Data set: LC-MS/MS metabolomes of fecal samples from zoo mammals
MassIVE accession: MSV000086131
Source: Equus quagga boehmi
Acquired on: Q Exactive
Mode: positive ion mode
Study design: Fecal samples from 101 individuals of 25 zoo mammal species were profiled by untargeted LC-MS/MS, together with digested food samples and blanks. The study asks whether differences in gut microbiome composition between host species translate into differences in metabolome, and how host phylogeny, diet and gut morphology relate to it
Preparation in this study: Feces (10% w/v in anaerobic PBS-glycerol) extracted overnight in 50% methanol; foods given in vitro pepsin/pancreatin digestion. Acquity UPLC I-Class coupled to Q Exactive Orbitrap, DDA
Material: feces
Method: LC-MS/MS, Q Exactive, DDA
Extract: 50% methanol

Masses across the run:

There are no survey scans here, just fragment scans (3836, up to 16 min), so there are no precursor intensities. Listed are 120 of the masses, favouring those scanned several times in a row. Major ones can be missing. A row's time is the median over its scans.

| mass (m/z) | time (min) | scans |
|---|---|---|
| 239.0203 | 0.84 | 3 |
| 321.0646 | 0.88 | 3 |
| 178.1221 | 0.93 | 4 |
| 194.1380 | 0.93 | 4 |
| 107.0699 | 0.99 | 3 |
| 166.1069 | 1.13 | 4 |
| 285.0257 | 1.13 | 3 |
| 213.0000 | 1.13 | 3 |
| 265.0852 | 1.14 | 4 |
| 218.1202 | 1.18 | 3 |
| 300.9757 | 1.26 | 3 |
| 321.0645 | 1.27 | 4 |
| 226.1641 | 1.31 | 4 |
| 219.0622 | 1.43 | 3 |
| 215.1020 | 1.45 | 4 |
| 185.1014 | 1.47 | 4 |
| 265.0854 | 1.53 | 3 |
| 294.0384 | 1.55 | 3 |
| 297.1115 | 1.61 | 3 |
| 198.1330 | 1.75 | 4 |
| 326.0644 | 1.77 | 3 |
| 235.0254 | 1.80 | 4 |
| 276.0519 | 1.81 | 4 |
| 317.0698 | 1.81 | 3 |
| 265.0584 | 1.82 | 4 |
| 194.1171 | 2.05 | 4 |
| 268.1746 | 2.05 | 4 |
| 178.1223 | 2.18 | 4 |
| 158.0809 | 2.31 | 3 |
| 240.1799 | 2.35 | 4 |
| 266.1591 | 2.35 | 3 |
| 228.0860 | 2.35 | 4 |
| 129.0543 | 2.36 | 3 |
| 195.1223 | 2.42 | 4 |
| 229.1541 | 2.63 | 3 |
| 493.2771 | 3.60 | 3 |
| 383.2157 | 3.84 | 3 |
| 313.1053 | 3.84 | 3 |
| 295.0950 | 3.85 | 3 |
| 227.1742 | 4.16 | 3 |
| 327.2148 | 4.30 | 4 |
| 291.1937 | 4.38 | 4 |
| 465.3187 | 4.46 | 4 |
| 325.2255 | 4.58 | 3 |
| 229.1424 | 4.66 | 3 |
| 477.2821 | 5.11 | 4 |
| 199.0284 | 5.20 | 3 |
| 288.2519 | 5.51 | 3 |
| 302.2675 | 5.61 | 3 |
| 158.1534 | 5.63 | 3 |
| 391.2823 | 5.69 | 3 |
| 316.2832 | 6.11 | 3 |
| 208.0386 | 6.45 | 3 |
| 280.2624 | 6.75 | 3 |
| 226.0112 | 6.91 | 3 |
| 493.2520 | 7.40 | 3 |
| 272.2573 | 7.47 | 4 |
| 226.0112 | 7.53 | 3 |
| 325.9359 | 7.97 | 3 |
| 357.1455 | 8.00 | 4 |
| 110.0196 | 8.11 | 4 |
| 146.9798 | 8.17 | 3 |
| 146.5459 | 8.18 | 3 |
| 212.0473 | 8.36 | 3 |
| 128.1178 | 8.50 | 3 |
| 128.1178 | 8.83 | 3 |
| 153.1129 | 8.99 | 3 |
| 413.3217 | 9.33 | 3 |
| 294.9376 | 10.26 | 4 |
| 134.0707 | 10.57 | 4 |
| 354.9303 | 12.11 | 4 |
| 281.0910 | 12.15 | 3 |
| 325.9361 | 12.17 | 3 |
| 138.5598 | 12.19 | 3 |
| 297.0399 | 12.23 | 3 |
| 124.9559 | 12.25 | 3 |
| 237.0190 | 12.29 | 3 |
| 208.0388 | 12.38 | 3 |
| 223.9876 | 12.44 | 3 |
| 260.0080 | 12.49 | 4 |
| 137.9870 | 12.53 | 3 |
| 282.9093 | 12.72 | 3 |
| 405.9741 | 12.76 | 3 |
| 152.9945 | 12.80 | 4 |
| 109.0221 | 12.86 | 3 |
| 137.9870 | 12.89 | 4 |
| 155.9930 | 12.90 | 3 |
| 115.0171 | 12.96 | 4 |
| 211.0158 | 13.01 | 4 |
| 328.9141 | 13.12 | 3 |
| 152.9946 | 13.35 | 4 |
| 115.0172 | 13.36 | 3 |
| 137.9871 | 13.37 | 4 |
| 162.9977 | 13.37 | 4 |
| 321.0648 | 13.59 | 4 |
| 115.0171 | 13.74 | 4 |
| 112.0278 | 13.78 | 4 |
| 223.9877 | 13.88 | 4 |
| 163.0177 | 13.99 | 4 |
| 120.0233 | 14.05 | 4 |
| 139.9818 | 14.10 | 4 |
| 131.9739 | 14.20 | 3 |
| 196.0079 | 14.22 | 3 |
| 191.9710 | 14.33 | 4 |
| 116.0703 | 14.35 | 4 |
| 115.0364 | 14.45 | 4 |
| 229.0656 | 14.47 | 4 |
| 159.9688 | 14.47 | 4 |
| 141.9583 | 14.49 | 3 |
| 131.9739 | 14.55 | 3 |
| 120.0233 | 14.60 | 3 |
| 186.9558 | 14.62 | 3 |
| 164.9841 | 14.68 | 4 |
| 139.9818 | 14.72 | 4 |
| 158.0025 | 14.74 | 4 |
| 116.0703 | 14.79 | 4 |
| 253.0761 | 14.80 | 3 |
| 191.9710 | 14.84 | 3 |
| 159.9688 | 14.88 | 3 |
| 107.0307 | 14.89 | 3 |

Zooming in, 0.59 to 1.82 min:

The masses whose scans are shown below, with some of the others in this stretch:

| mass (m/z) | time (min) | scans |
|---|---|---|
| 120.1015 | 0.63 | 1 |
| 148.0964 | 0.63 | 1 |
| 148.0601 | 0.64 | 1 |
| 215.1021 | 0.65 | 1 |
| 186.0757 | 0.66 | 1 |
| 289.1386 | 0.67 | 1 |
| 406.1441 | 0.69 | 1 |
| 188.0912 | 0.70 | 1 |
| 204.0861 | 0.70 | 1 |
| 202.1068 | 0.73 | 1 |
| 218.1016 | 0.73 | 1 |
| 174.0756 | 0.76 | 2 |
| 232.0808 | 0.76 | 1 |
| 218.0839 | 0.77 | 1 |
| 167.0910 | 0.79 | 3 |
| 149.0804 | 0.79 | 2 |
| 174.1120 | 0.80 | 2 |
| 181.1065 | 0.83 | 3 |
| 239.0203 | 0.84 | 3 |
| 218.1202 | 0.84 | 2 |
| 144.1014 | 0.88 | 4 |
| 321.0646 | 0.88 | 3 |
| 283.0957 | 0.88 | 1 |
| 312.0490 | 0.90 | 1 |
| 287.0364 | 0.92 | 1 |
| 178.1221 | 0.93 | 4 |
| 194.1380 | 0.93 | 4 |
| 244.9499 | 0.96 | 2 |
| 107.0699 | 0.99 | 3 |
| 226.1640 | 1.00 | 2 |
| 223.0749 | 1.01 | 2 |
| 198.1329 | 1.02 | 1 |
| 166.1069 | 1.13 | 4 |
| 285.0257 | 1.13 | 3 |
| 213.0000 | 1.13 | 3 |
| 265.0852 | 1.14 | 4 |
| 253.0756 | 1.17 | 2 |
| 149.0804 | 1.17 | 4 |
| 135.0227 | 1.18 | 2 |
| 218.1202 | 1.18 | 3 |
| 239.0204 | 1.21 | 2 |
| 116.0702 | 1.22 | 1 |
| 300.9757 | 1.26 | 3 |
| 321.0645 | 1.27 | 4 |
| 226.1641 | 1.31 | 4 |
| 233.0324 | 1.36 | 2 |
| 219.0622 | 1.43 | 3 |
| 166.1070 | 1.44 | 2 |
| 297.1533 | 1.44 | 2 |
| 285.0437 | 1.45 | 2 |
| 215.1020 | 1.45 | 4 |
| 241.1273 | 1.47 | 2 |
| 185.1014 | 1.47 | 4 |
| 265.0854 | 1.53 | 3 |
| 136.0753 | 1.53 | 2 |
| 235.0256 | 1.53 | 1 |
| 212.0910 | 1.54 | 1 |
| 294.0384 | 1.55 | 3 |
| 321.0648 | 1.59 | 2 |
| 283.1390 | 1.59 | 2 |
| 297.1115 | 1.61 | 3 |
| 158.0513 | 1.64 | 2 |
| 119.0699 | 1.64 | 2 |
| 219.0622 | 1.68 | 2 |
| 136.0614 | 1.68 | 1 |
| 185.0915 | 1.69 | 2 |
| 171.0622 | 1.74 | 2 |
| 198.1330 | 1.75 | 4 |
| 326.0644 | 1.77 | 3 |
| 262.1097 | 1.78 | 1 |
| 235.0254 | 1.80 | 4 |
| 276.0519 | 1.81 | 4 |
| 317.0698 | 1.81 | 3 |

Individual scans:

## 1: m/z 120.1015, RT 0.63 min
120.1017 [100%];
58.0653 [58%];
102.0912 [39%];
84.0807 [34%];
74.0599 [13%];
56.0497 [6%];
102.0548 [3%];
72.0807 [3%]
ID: Likely formula C5H13NO2 ([M+H]+, ion C5H14NO2+).
Possible structures for C5H13NO2 [M+H]+ (probability):
3-(ethylamino)propane-1,2-diol, CCNCC(O)CO, p=16%
something else, p=84%
Annotated peaks:
m/z 56.0497 C3H6N+
m/z 58.0653 C3H8N+ loss of C2H6O2
m/z 72.0807 C4H10N+ loss of CH4O2
m/z 74.0599 C3H8NO+ loss of C2H6O
m/z 84.0807 C5H10N+ loss of 2 H2O
m/z 102.0912 C5H12NO+ loss of H2O
m/z 120.1017 C5H14NO2+ (precursor)

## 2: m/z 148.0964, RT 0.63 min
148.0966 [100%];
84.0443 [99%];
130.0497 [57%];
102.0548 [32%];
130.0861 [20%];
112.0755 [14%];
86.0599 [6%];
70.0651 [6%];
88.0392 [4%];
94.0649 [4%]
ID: Ion formula C6H14NO3+; adduct and structure open.
Annotated peaks:
m/z 70.0651 C4H8N+ loss of C2H6O3
m/z 84.0443 C4H6NO+
m/z 86.0599 C4H8NO+ loss of C2H6O2
m/z 88.0392 C3H6NO2+ loss of C3H8O
m/z 94.0649 C6H8N+ loss of 3 H2O
m/z 102.0548 C4H8NO2+ loss of C2H6O
m/z 112.0755 C6H10NO+ loss of 2 H2O
m/z 130.0861 C6H12NO2+ loss of H2O
m/z 148.0966 C6H14NO3+ (precursor)

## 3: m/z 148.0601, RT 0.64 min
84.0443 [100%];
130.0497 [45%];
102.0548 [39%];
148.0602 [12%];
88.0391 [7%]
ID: C5H9NO4, seen as [M+H]+. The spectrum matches glutamic acid, NC(CCC(=O)O)C(=O)O (MSI level 2).
Annotated peaks:
m/z 84.0443 C4H6NO+ loss of CH2O2 + H2O
m/z 102.0548 C4H8NO2+ loss of CH2O2
m/z 130.0497 C5H8NO3+ loss of H2O
m/z 148.0602 C5H10NO4+ (precursor)

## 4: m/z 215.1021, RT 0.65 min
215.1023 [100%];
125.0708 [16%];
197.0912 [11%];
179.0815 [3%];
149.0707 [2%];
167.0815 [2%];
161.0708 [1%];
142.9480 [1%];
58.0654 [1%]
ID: Ion formula C9H15N2O4+; adduct and structure open.
Annotated peaks:
m/z 58.0654 C3H8N+
m/z 125.0708 C6H9N2O+ loss of C3H6O3
m/z 149.0707 C8H9N2O+
m/z 161.0708 C9H9N2O+ loss of 3 H2O
m/z 167.0815 C8H11N2O2+ loss of CH4O2
m/z 179.0815 C9H11N2O2+ loss of 2 H2O
m/z 197.0912 C9H13N2O3+ loss of H2O
m/z 215.1023 C9H15N2O4+ (precursor)

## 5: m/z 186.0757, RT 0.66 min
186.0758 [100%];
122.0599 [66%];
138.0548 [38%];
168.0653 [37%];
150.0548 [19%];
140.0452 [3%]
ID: Ion formula C8H12NO4+; adduct and structure open.
Annotated peaks:
m/z 122.0599 C7H8NO+ loss of CH2O2 + H2O
m/z 138.0548 C7H8NO2+ loss of CH4O2
m/z 150.0548 C8H8NO2+ loss of 2 H2O
m/z 168.0653 C8H10NO3+ loss of H2O
m/z 186.0758 C8H12NO4+ (precursor)

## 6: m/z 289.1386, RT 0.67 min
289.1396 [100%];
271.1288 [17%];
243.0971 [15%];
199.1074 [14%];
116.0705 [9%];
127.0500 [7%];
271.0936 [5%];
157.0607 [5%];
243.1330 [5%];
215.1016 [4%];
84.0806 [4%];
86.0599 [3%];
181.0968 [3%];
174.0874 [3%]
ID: Best ion formula, uncertain: C12H21N2O6+.
Annotated peaks:
m/z 84.0806 C5H10N+
m/z 86.0599 C4H8NO+
m/z 116.0705 C5H10NO2+
m/z 127.0500 C5H7N2O2+
m/z 157.0607 C6H9N2O3+
m/z 181.0968 C9H13N2O2+
m/z 199.1074 C9H15N2O3+ loss of C3H6O3
m/z 215.1016 C9H15N2O4+ loss of C3H6O2
m/z 243.0971 C10H15N2O5+ loss of C2H6O
m/z 243.1330 C11H19N2O4+ loss of CH2O2
m/z 271.1288 C12H19N2O5+ loss of H2O
m/z 289.1396 C12H21N2O6+ (precursor)

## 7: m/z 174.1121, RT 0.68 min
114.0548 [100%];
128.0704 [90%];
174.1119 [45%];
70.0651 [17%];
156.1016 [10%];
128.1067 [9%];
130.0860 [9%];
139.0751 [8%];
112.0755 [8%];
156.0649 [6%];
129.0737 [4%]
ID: Ion formula C8H16NO3+; adduct and structure open.
Annotated peaks:
m/z 70.0651 C4H8N+
m/z 112.0755 C6H10NO+ loss of C2H6O2
m/z 114.0548 C5H8NO2+ loss of C3H8O
m/z 128.0704 C6H10NO2+ loss of C2H6O
m/z 128.1067 C7H14NO+ loss of CH2O2
m/z 130.0860 C6H12NO2+ loss of C2H4O
m/z 139.0751 C8H11O2+ loss of H2O + NH3
m/z 156.1016 C8H14NO2+ loss of H2O
m/z 174.1119 C8H16NO3+ (precursor)

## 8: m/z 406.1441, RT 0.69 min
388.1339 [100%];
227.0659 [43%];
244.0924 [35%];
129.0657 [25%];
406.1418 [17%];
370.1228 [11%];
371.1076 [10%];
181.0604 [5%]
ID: Best ion formula, uncertain: C15H24N3O10+.
Annotated peaks:
m/z 129.0657 C5H9N2O2+
m/z 181.0604 C8H9N2O3+
m/z 227.0659 C9H11N2O5+
m/z 244.0924 C9H14N3O5+
m/z 371.1076 C15H19N2O9+ loss of H2O + NH3
m/z 388.1339 C15H22N3O9+ loss of H2O
m/z 406.1418 C15H24N3O10+ (precursor)

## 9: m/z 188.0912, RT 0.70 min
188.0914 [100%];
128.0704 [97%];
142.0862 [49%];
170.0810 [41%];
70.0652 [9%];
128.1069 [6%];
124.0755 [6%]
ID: Likely formula C8H13NO4 ([M+H]+, ion C8H14NO4+). Class: Carboxylic acids and derivatives.
Possible structures for C8H13NO4 [M+H]+ (probability):
1-(2-carboxyethyl)pyrrolidine-2-carboxylic acid, O=C(O)CCN1CCCC1C(=O)O, p=50%
something else, p=50%
Annotated peaks:
m/z 70.0652 C4H8N+
m/z 124.0755 C7H10NO+ loss of CH2O2 + H2O
m/z 128.0704 C6H10NO2+ loss of C2H4O2
m/z 142.0862 C7H12NO2+ loss of CH2O2
m/z 170.0810 C8H12NO3+ loss of H2O
m/z 188.0914 C8H14NO4+ (precursor)

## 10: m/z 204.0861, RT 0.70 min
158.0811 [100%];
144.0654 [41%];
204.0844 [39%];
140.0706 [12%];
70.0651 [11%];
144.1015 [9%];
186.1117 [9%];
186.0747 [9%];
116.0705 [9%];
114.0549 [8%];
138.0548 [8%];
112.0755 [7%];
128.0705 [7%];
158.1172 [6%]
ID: Ion formula C8H14NO5+; adduct and structure open.
Annotated peaks:
m/z 70.0651 C4H8N+
m/z 112.0755 C6H10NO+ loss of C2H4O4
m/z 114.0549 C5H8NO2+ loss of C3H6O3
m/z 116.0705 C5H10NO2+ loss of C3H4O3
m/z 128.0705 C6H10NO2+ loss of C2H4O3
m/z 138.0548 C7H8NO2+
m/z 140.0706 C7H10NO2+ loss of CH2O2 + H2O
m/z 144.0654 C6H10NO3+ loss of C2H4O2
m/z 158.0811 C7H12NO3+ loss of CH2O2
m/z 204.0844 C8H14NO5+ (precursor)

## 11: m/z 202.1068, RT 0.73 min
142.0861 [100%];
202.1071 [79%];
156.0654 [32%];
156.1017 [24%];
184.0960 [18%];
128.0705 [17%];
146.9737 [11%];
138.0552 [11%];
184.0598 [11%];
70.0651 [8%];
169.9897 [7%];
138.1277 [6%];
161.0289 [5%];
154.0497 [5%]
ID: Ion formula C9H16NO4+; adduct and structure open.
Annotated peaks:
m/z 70.0651 C4H8N+
m/z 128.0705 C6H10NO2+ loss of C3H6O2
m/z 138.0552 C7H8NO2+
m/z 142.0861 C7H12NO2+ loss of C2H4O2
m/z 154.0497 C7H8NO3+
m/z 156.0654 C7H10NO3+ loss of C2H6O
m/z 156.1017 C8H14NO2+ loss of CH2O2
m/z 184.0960 C9H14NO3+ loss of H2O
m/z 202.1071 C9H16NO4+ (precursor)

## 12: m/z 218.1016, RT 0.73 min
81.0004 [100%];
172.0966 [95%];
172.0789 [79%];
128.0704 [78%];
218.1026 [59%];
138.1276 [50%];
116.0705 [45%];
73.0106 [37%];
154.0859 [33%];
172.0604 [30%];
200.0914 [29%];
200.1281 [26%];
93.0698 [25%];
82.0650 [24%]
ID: Likely formula C9H15NO5 ([M+H]+, ion C9H16NO5+).
Annotated peaks:
m/z 82.0650 C5H8N+
m/z 93.0698 C7H9+
m/z 116.0705 C5H10NO2+
m/z 128.0704 C6H10NO2+ loss of C3H6O3
m/z 154.0859 C8H12NO2+ loss of CH2O2 + H2O
m/z 172.0604 C7H10NO4+ loss of C2H6O
m/z 172.0966 C8H14NO3+ loss of CH2O2
m/z 200.0914 C9H14NO4+ loss of H2O
m/z 218.1026 C9H16NO5+ (precursor)

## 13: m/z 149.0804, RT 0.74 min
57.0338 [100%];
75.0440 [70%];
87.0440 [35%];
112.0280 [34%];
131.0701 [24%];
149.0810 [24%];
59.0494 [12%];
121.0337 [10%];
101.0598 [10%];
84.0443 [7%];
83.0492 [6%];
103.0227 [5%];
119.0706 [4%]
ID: Ion formula C6H13O4+; adduct and structure open.
Annotated peaks:
m/z 57.0338 C3H5O+ loss of C3H8O3
m/z 59.0494 C3H7O+ loss of C3H6O3
m/z 75.0440 C3H7O2+ loss of C3H6O2
m/z 83.0492 C5H7O+
m/z 87.0440 C4H7O2+ loss of C2H6O2
m/z 101.0598 C5H9O2+ loss of CH4O2
m/z 119.0706 C5H11O3+ loss of CH2O
m/z 131.0701 C6H11O3+ loss of H2O
m/z 149.0810 C6H13O4+ (precursor)

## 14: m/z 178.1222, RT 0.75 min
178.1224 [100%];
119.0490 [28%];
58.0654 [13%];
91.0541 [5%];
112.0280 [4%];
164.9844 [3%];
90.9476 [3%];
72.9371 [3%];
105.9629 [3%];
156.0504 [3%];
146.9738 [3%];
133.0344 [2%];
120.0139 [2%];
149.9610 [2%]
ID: Likely formula C11H15NO ([M+H]+, ion C11H16NO+).
Annotated peaks:
m/z 58.0654 C3H8N+
m/z 91.0541 C7H7+ loss of C4H9NO
m/z 119.0490 C8H7O+ loss of C3H9N
m/z 178.1224 C11H16NO+ (precursor)

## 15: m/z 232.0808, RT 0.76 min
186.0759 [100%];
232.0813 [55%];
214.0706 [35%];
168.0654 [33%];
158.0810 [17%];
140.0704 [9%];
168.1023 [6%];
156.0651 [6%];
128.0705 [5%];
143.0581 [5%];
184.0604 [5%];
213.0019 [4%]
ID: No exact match. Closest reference: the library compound, O=C(O)CCCC(NC(CO)C(=O)O)C(=O)O ([M+H]+ 250.0921), shifted by -18.0106 (-H2O). Ion formula C9H14NO6+. The formula is firmer than the structure.
Annotated peaks:
m/z 140.0704 C7H10NO2+ loss of C2H4O4
m/z 158.0810 C7H12NO3+ loss of C2H2O3
m/z 168.0654 C8H10NO3+ loss of CH2O2 + H2O
m/z 186.0759 C8H12NO4+ loss of CH2O2
m/z 214.0706 C9H12NO5+ loss of H2O
m/z 232.0813 C9H14NO6+ (precursor)

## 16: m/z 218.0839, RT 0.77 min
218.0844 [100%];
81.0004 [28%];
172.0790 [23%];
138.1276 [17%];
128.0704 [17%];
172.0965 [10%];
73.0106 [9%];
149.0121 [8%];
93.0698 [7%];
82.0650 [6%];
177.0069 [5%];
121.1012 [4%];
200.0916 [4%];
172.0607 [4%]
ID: Likely formula C9H15NO3S ([M+H]+, ion C9H16NO3S+).
Annotated peaks:
m/z 73.0106 C3H5S+
m/z 81.0004 CH5O2S+
m/z 82.0650 C5H8N+
m/z 93.0698 C7H9+
m/z 121.1012 C9H13+ loss of H3NO3S
m/z 128.0704 C6H10NO2+ loss of C3H6OS
m/z 138.1276 C9H16N+ loss of SO3
m/z 172.0790 C8H14NOS+ loss of CH2O2
m/z 172.0965 C8H14NO3+ loss of CH2S
m/z 218.0844 C9H16NO3S+ (precursor)

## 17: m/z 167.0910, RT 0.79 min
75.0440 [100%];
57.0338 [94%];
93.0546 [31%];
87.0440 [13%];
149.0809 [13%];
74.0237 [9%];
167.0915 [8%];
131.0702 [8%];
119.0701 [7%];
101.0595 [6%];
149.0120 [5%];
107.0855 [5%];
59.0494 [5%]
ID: Likely formula C6H14O5 ([M+H]+, ion C6H15O5+).
Possible structures for C6H14O5 [M+H]+ (probability):
Diglycerol, OCC(O)COCC(O)CO, p=48%
something else, p=52%
Annotated peaks:
m/z 57.0338 C3H5O+
m/z 59.0494 C3H7O+
m/z 75.0440 C3H7O2+ loss of C3H8O3
m/z 87.0440 C4H7O2+
m/z 93.0546 C3H9O3+ loss of C3H6O2
m/z 101.0595 C5H9O2+
m/z 119.0701 C5H11O3+ loss of CH4O2
m/z 131.0702 C6H11O3+ loss of 2 H2O
m/z 149.0809 C6H13O4+ loss of H2O
m/z 167.0915 C6H15O5+ (precursor)

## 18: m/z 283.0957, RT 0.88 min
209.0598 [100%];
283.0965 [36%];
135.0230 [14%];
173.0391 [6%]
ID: The ion is best explained as C17H15O4+.
Annotated peaks:
m/z 209.0598 C14H9O2+ loss of C3H6O2
m/z 283.0965 C17H15O4+ (precursor)

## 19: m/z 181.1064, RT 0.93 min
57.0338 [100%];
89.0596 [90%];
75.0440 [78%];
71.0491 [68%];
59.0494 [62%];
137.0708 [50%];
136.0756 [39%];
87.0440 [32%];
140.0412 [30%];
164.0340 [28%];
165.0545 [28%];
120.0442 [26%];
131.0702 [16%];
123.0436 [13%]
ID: Likely formula C7H16O5 ([M+H]+, ion C7H17O5+).
Possible structures for C7H16O5 [M+H]+ (probability):
3-(2-hydroxy-3-methoxypropoxy)propane-1,2-diol, COCC(O)COCC(O)CO, p=11%
3-[(2S)-3-hydroxy-2-methoxypropoxy]propane-1,2-diol, COC(CO)COCC(O)CO, p=8%
COCC(CO)OC(CO)CO (in silico), p=3%
something else, p=78%
Annotated peaks:
m/z 57.0338 C3H5O+
m/z 59.0494 C3H7O+
m/z 71.0491 C4H7O+
m/z 75.0440 C3H7O2+
m/z 87.0440 C4H7O2+
m/z 89.0596 C4H9O2+ loss of C3H8O3
m/z 131.0702 C6H11O3+

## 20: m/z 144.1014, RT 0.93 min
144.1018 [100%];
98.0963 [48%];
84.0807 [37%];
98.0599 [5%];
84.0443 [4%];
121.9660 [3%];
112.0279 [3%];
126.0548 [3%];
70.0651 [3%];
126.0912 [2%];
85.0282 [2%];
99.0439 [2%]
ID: Ion formula C7H14NO2+; adduct and structure open.
Annotated peaks:
m/z 70.0651 C4H8N+ loss of C3H6O2
m/z 84.0443 C4H6NO+ loss of C3H8O
m/z 84.0807 C5H10N+ loss of C2H4O2
m/z 85.0282 C4H5O2+ loss of C3H9N
m/z 98.0599 C5H8NO+ loss of C2H6O
m/z 98.0963 C6H12N+ loss of CH2O2
m/z 99.0439 C5H7O2+ loss of C2H7N
m/z 126.0912 C7H12NO+ loss of H2O
m/z 144.1018 C7H14NO2+ (precursor)

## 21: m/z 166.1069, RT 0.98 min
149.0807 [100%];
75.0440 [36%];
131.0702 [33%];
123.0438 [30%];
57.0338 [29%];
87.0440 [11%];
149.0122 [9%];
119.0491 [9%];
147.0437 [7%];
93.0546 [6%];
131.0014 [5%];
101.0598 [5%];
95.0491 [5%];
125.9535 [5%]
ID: Likely formula C6H12O4 ([M+NH4]+, ion C6H16NO4+).
Possible structures for C6H12O4 [M+NH4]+ (probability):
Glycerol 1-propanoate, CCC(=O)OCC(O)CO, p=12%
3-(oxiran-2-ylmethoxy)propane-1,2-diol, OCC(O)COCC1CO1, p=11%
2-(2-hydroxyethyl)-1,3-dioxan-5-ol, OCCC1OCC(O)CO1, p=7%
[5-(hydroxymethyl)-1,4-dioxan-2-yl]methanol, OCC1COC(CO)CO1, p=5%
something else, p=65%
Annotated peaks:
m/z 57.0338 C3H5O+
m/z 75.0440 C3H7O2+ loss of C3H9NO2
m/z 87.0440 C4H7O2+
m/z 93.0546 C3H9O3+ loss of C3H7NO
m/z 95.0491 C6H7O+
m/z 101.0598 C5H9O2+
m/z 131.0702 C6H11O3+ loss of H2O + NH3
m/z 149.0807 C6H13O4+ loss of NH3

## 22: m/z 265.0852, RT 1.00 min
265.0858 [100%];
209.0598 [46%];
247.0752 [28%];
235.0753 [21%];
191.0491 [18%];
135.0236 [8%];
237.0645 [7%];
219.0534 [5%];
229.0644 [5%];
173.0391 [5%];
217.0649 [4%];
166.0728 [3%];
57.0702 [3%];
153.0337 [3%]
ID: Formula only (level 4): ion C17H13O3+; adduct uncertain.
Annotated peaks:
m/z 209.0598 C14H9O2+ loss of C3H4O
m/z 217.0649 C16H9O+ loss of CH4O2
m/z 229.0644 C17H9O+ loss of 2 H2O
m/z 235.0753 C16H11O2+ loss of CH2O
m/z 247.0752 C17H11O2+ loss of H2O
m/z 265.0858 C17H13O3+ (precursor)

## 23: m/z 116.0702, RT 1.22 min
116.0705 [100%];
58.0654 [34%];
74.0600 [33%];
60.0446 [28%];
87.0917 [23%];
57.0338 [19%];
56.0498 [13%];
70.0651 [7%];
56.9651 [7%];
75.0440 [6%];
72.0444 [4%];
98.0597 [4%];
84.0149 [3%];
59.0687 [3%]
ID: Likely formula C5H9NO2 ([M+H]+, ion C5H10NO2+).
Annotated peaks:
m/z 56.0498 C3H6N+ loss of C2H4O2
m/z 57.0338 C3H5O+ loss of C2H5NO
m/z 58.0654 C3H8N+ loss of C2H2O2
m/z 60.0446 C2H6NO+ loss of C3H4O
m/z 70.0651 C4H8N+ loss of CH2O2
m/z 72.0444 C3H6NO+ loss of C2H4O
m/z 74.0600 C3H8NO+ loss of C2H2O
m/z 75.0440 C3H7O2+ loss of C2H3N
m/z 98.0597 C5H8NO+ loss of H2O
m/z 116.0705 C5H10NO2+ (precursor)

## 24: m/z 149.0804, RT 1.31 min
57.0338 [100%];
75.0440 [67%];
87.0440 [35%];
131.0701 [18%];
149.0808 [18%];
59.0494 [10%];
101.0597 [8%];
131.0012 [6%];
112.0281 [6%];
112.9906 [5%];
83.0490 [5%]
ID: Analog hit: Ethylene glycol diglycidyl ether | C(COCC1CO1)OCC1CO1 | [M+H]+ | delta -26.0157 | -C2H2. Ion C6H13O4+, neutral C6H12O4. The link is tentative.
Annotated peaks:
m/z 57.0338 C3H5O+ loss of C3H8O3
m/z 59.0494 C3H7O+ loss of C3H6O3
m/z 75.0440 C3H7O2+ loss of C3H6O2
m/z 83.0490 C5H7O+
m/z 87.0440 C4H7O2+ loss of C2H6O2
m/z 101.0597 C5H9O2+ loss of CH4O2
m/z 131.0701 C6H11O3+ loss of H2O
m/z 149.0808 C6H13O4+ (precursor)

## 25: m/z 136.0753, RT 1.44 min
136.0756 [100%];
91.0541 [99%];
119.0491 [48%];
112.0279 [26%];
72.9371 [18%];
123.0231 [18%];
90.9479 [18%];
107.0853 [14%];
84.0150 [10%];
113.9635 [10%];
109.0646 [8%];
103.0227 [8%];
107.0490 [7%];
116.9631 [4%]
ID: Ion formula C8H10NO+; adduct and structure open.
Annotated peaks:
m/z 91.0541 C7H7+ loss of CH3NO
m/z 107.0490 C7H7O+ loss of CH3N
m/z 109.0646 C7H9O+ loss of HCN
m/z 119.0491 C8H7O+ loss of NH3
m/z 136.0756 C8H10NO+ (precursor)

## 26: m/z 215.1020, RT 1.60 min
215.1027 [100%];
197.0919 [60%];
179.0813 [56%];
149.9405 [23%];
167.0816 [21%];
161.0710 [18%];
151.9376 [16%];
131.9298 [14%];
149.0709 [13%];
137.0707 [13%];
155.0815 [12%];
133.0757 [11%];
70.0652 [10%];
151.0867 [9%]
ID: Likely formula C9H14N2O4 ([M+H]+, ion C9H15N2O4+).
Annotated peaks:
m/z 70.0652 C4H8N+
m/z 133.0757 C8H9N2+
m/z 137.0707 C7H9N2O+ loss of C2H6O3
m/z 149.0709 C8H9N2O+
m/z 151.0867 C8H11N2O+ loss of CH2O2 + H2O
m/z 155.0815 C7H11N2O2+ loss of C2H4O2
m/z 161.0710 C9H9N2O+ loss of 3 H2O
m/z 167.0816 C8H11N2O2+ loss of CH4O2
m/z 179.0813 C9H11N2O2+ loss of 2 H2O
m/z 197.0919 C9H13N2O3+ loss of H2O
m/z 215.1027 C9H15N2O4+ (precursor)

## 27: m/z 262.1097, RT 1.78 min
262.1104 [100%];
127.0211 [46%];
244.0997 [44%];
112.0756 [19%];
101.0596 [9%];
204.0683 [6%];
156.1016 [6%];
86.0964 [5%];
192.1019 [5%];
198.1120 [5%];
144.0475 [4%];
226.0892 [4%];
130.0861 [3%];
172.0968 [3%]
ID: Ion formula C11H20NO4S+; adduct and structure open.
Annotated peaks:
m/z 86.0964 C5H12N+
m/z 101.0596 C5H9O2+
m/z 112.0756 C6H10NO+
m/z 127.0211 C6H7OS+
m/z 130.0861 C6H12NO2+
m/z 144.0475 C6H10NOS+
m/z 156.1016 C8H14NO2+
m/z 172.0968 C8H14NO3+ loss of C3H6OS
m/z 192.1019 C11H14NO2+
m/z 198.1120 C10H16NO3+ loss of CH4OS
m/z 204.0683 C8H14NO3S+ loss of C3H6O
m/z 226.0892 C11H16NO2S+ loss of 2 H2O
m/z 244.0997 C11H18NO3S+ loss of H2O
m/z 262.1104 C11H20NO4S+ (precursor)

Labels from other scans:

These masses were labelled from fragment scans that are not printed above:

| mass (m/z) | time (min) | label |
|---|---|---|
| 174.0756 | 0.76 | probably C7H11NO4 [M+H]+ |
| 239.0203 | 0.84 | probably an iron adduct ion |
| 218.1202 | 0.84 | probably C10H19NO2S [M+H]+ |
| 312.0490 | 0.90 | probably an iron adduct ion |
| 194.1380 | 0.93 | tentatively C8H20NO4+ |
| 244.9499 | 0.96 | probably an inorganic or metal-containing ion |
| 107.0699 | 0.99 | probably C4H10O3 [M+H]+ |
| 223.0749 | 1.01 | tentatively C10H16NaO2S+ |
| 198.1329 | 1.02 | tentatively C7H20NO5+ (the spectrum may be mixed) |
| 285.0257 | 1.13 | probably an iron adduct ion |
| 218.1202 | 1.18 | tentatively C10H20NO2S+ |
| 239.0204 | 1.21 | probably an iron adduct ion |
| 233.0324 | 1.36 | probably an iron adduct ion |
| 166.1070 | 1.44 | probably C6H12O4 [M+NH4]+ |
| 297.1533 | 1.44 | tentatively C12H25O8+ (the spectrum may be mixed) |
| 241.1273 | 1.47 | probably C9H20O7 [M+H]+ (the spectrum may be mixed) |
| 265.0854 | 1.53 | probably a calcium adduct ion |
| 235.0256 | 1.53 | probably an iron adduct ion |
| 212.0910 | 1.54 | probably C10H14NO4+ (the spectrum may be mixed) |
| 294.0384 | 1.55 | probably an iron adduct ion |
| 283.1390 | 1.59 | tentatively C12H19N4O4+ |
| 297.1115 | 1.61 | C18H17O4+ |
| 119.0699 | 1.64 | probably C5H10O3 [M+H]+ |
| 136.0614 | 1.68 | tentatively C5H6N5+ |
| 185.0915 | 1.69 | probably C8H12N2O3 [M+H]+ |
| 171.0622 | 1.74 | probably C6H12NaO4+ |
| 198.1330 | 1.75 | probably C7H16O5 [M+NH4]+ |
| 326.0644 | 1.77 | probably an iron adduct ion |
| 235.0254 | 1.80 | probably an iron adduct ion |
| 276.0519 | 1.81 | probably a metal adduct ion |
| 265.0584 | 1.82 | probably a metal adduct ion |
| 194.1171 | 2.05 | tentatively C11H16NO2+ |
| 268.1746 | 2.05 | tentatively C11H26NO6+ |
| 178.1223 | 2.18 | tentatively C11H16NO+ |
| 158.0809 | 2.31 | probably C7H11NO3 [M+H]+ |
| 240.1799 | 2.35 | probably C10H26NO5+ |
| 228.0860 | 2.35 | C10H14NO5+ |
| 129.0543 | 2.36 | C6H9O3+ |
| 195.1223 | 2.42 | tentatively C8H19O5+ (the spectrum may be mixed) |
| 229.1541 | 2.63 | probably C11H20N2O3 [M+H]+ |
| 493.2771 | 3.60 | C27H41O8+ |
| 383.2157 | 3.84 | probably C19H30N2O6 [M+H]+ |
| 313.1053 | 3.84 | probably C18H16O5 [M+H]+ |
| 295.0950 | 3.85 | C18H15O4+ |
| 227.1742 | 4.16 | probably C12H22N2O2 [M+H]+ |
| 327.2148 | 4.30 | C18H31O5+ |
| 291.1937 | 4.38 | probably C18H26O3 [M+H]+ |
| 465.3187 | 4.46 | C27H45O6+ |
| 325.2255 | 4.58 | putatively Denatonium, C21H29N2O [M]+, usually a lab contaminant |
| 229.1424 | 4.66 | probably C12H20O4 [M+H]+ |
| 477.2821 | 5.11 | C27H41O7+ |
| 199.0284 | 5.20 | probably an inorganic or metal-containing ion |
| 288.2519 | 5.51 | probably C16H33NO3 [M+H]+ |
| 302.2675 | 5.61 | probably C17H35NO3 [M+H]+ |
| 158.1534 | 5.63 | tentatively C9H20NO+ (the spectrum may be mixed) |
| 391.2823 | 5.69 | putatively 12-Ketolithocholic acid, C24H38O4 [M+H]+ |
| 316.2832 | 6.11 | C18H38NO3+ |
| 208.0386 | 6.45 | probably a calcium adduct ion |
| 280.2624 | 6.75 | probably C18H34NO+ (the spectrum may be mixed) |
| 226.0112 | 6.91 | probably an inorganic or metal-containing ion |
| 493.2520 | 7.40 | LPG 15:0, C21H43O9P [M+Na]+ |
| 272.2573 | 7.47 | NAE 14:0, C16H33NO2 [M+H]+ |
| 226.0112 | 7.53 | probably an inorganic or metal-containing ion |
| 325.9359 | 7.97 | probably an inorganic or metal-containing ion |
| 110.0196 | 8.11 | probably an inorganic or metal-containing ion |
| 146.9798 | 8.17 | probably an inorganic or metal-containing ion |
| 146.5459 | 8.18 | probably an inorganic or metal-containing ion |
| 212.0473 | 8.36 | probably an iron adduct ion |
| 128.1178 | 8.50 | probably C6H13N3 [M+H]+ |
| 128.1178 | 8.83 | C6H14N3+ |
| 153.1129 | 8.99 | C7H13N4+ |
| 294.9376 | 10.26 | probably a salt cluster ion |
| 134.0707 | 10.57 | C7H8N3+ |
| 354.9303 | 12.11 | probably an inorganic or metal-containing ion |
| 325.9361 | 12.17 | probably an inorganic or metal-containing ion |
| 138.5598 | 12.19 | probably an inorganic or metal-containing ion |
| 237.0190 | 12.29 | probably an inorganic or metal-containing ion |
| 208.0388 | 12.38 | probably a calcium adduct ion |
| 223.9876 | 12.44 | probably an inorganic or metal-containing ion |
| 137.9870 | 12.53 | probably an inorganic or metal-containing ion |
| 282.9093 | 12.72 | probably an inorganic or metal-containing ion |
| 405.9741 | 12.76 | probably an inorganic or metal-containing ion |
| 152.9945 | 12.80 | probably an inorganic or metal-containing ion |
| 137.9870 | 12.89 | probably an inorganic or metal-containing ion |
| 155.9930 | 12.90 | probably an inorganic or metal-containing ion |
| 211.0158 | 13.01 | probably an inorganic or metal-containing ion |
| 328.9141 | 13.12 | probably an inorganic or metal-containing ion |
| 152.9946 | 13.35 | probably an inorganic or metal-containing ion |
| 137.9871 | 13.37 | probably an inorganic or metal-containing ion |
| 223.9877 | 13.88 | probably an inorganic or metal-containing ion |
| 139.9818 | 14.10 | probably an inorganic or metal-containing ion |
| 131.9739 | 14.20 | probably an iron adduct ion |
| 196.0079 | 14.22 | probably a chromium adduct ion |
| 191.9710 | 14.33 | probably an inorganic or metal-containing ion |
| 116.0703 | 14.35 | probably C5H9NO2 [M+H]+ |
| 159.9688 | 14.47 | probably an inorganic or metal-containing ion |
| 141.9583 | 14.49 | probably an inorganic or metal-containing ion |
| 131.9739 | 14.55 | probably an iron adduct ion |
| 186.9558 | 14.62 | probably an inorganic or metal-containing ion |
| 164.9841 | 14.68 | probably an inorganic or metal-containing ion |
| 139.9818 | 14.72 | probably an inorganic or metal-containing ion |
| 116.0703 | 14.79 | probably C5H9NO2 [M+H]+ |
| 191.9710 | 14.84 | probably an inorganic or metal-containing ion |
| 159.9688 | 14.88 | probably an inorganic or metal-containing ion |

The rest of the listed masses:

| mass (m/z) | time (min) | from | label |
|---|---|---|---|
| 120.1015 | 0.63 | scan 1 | probably C5H13NO2 [M+H]+ |
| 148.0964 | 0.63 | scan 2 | C6H14NO3+ |
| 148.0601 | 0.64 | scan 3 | putatively glutamic acid, C5H9NO4 [M+H]+ |
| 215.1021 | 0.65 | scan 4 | C9H15N2O4+ |
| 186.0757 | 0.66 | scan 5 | C8H12NO4+ |
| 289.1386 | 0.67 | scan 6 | tentatively C12H21N2O6+ |
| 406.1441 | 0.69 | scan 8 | tentatively C15H24N3O10+ |
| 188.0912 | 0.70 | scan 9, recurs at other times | probably C8H13NO4 [M+H]+ (perhaps background, or a peak's tail) |
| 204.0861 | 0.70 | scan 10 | C8H14NO5+ |
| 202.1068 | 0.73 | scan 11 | C9H16NO4+ |
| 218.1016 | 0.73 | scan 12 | probably C9H15NO5 [M+H]+ |
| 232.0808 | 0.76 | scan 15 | C9H14NO6+ |
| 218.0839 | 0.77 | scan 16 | probably C9H15NO3S [M+H]+ |
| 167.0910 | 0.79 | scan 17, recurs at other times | probably C6H14O5 [M+H]+ (perhaps background, or a peak's tail) |
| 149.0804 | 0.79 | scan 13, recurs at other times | C6H13O4+ (perhaps background, or a peak's tail) |
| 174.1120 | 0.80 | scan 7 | C8H16NO3+ |
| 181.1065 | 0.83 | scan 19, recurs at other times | probably C7H16O5 [M+H]+ (perhaps background, or a peak's tail) |
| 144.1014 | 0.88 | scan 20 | C7H14NO2+ |
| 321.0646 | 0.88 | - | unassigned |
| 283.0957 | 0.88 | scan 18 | C17H15O4+ |
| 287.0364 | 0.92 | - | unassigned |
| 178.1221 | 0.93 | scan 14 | probably C11H15NO [M+H]+ |
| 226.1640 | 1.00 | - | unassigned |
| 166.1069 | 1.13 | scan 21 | probably C6H12O4 [M+NH4]+ |
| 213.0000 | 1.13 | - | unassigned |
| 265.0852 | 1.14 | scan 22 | C17H13O3+ |
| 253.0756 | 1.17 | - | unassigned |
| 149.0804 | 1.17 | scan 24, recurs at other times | probably C6H12O4 [M+H]+ (perhaps background, or a peak's tail) |
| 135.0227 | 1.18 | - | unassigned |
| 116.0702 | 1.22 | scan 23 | probably C5H9NO2 [M+H]+ |
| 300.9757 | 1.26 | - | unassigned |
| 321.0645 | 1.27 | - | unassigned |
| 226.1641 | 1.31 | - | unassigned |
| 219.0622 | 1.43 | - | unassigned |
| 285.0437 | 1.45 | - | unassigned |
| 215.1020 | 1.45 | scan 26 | probably C9H14N2O4 [M+H]+ |
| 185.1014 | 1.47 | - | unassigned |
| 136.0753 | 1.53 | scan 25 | C8H10NO+ |
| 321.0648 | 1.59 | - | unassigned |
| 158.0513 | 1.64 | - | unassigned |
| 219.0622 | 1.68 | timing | probably [M+K]+ of the molecule that gives 198.1330 (C7H16O5) |
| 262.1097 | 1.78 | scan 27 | C11H20NO4S+ |
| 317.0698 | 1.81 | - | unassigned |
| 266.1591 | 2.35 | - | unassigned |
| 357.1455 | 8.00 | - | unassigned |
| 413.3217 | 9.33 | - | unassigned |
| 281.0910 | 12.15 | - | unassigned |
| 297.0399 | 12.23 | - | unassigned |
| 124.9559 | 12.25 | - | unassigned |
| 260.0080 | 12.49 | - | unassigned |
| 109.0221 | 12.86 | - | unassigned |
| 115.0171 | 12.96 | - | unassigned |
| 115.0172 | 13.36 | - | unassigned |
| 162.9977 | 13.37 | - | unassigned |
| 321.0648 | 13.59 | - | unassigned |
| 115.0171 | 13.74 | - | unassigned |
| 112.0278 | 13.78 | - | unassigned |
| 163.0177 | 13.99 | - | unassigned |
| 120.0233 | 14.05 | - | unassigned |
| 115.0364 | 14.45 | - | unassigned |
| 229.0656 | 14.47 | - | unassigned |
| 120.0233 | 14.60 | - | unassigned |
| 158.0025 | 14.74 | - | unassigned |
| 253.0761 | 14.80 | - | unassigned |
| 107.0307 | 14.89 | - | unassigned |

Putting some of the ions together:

- At 1.75 min, 2 masses probably come from one molecule, C7H16O5: 198.1330 [M+NH4]+ and 219.0622 [M+K]+.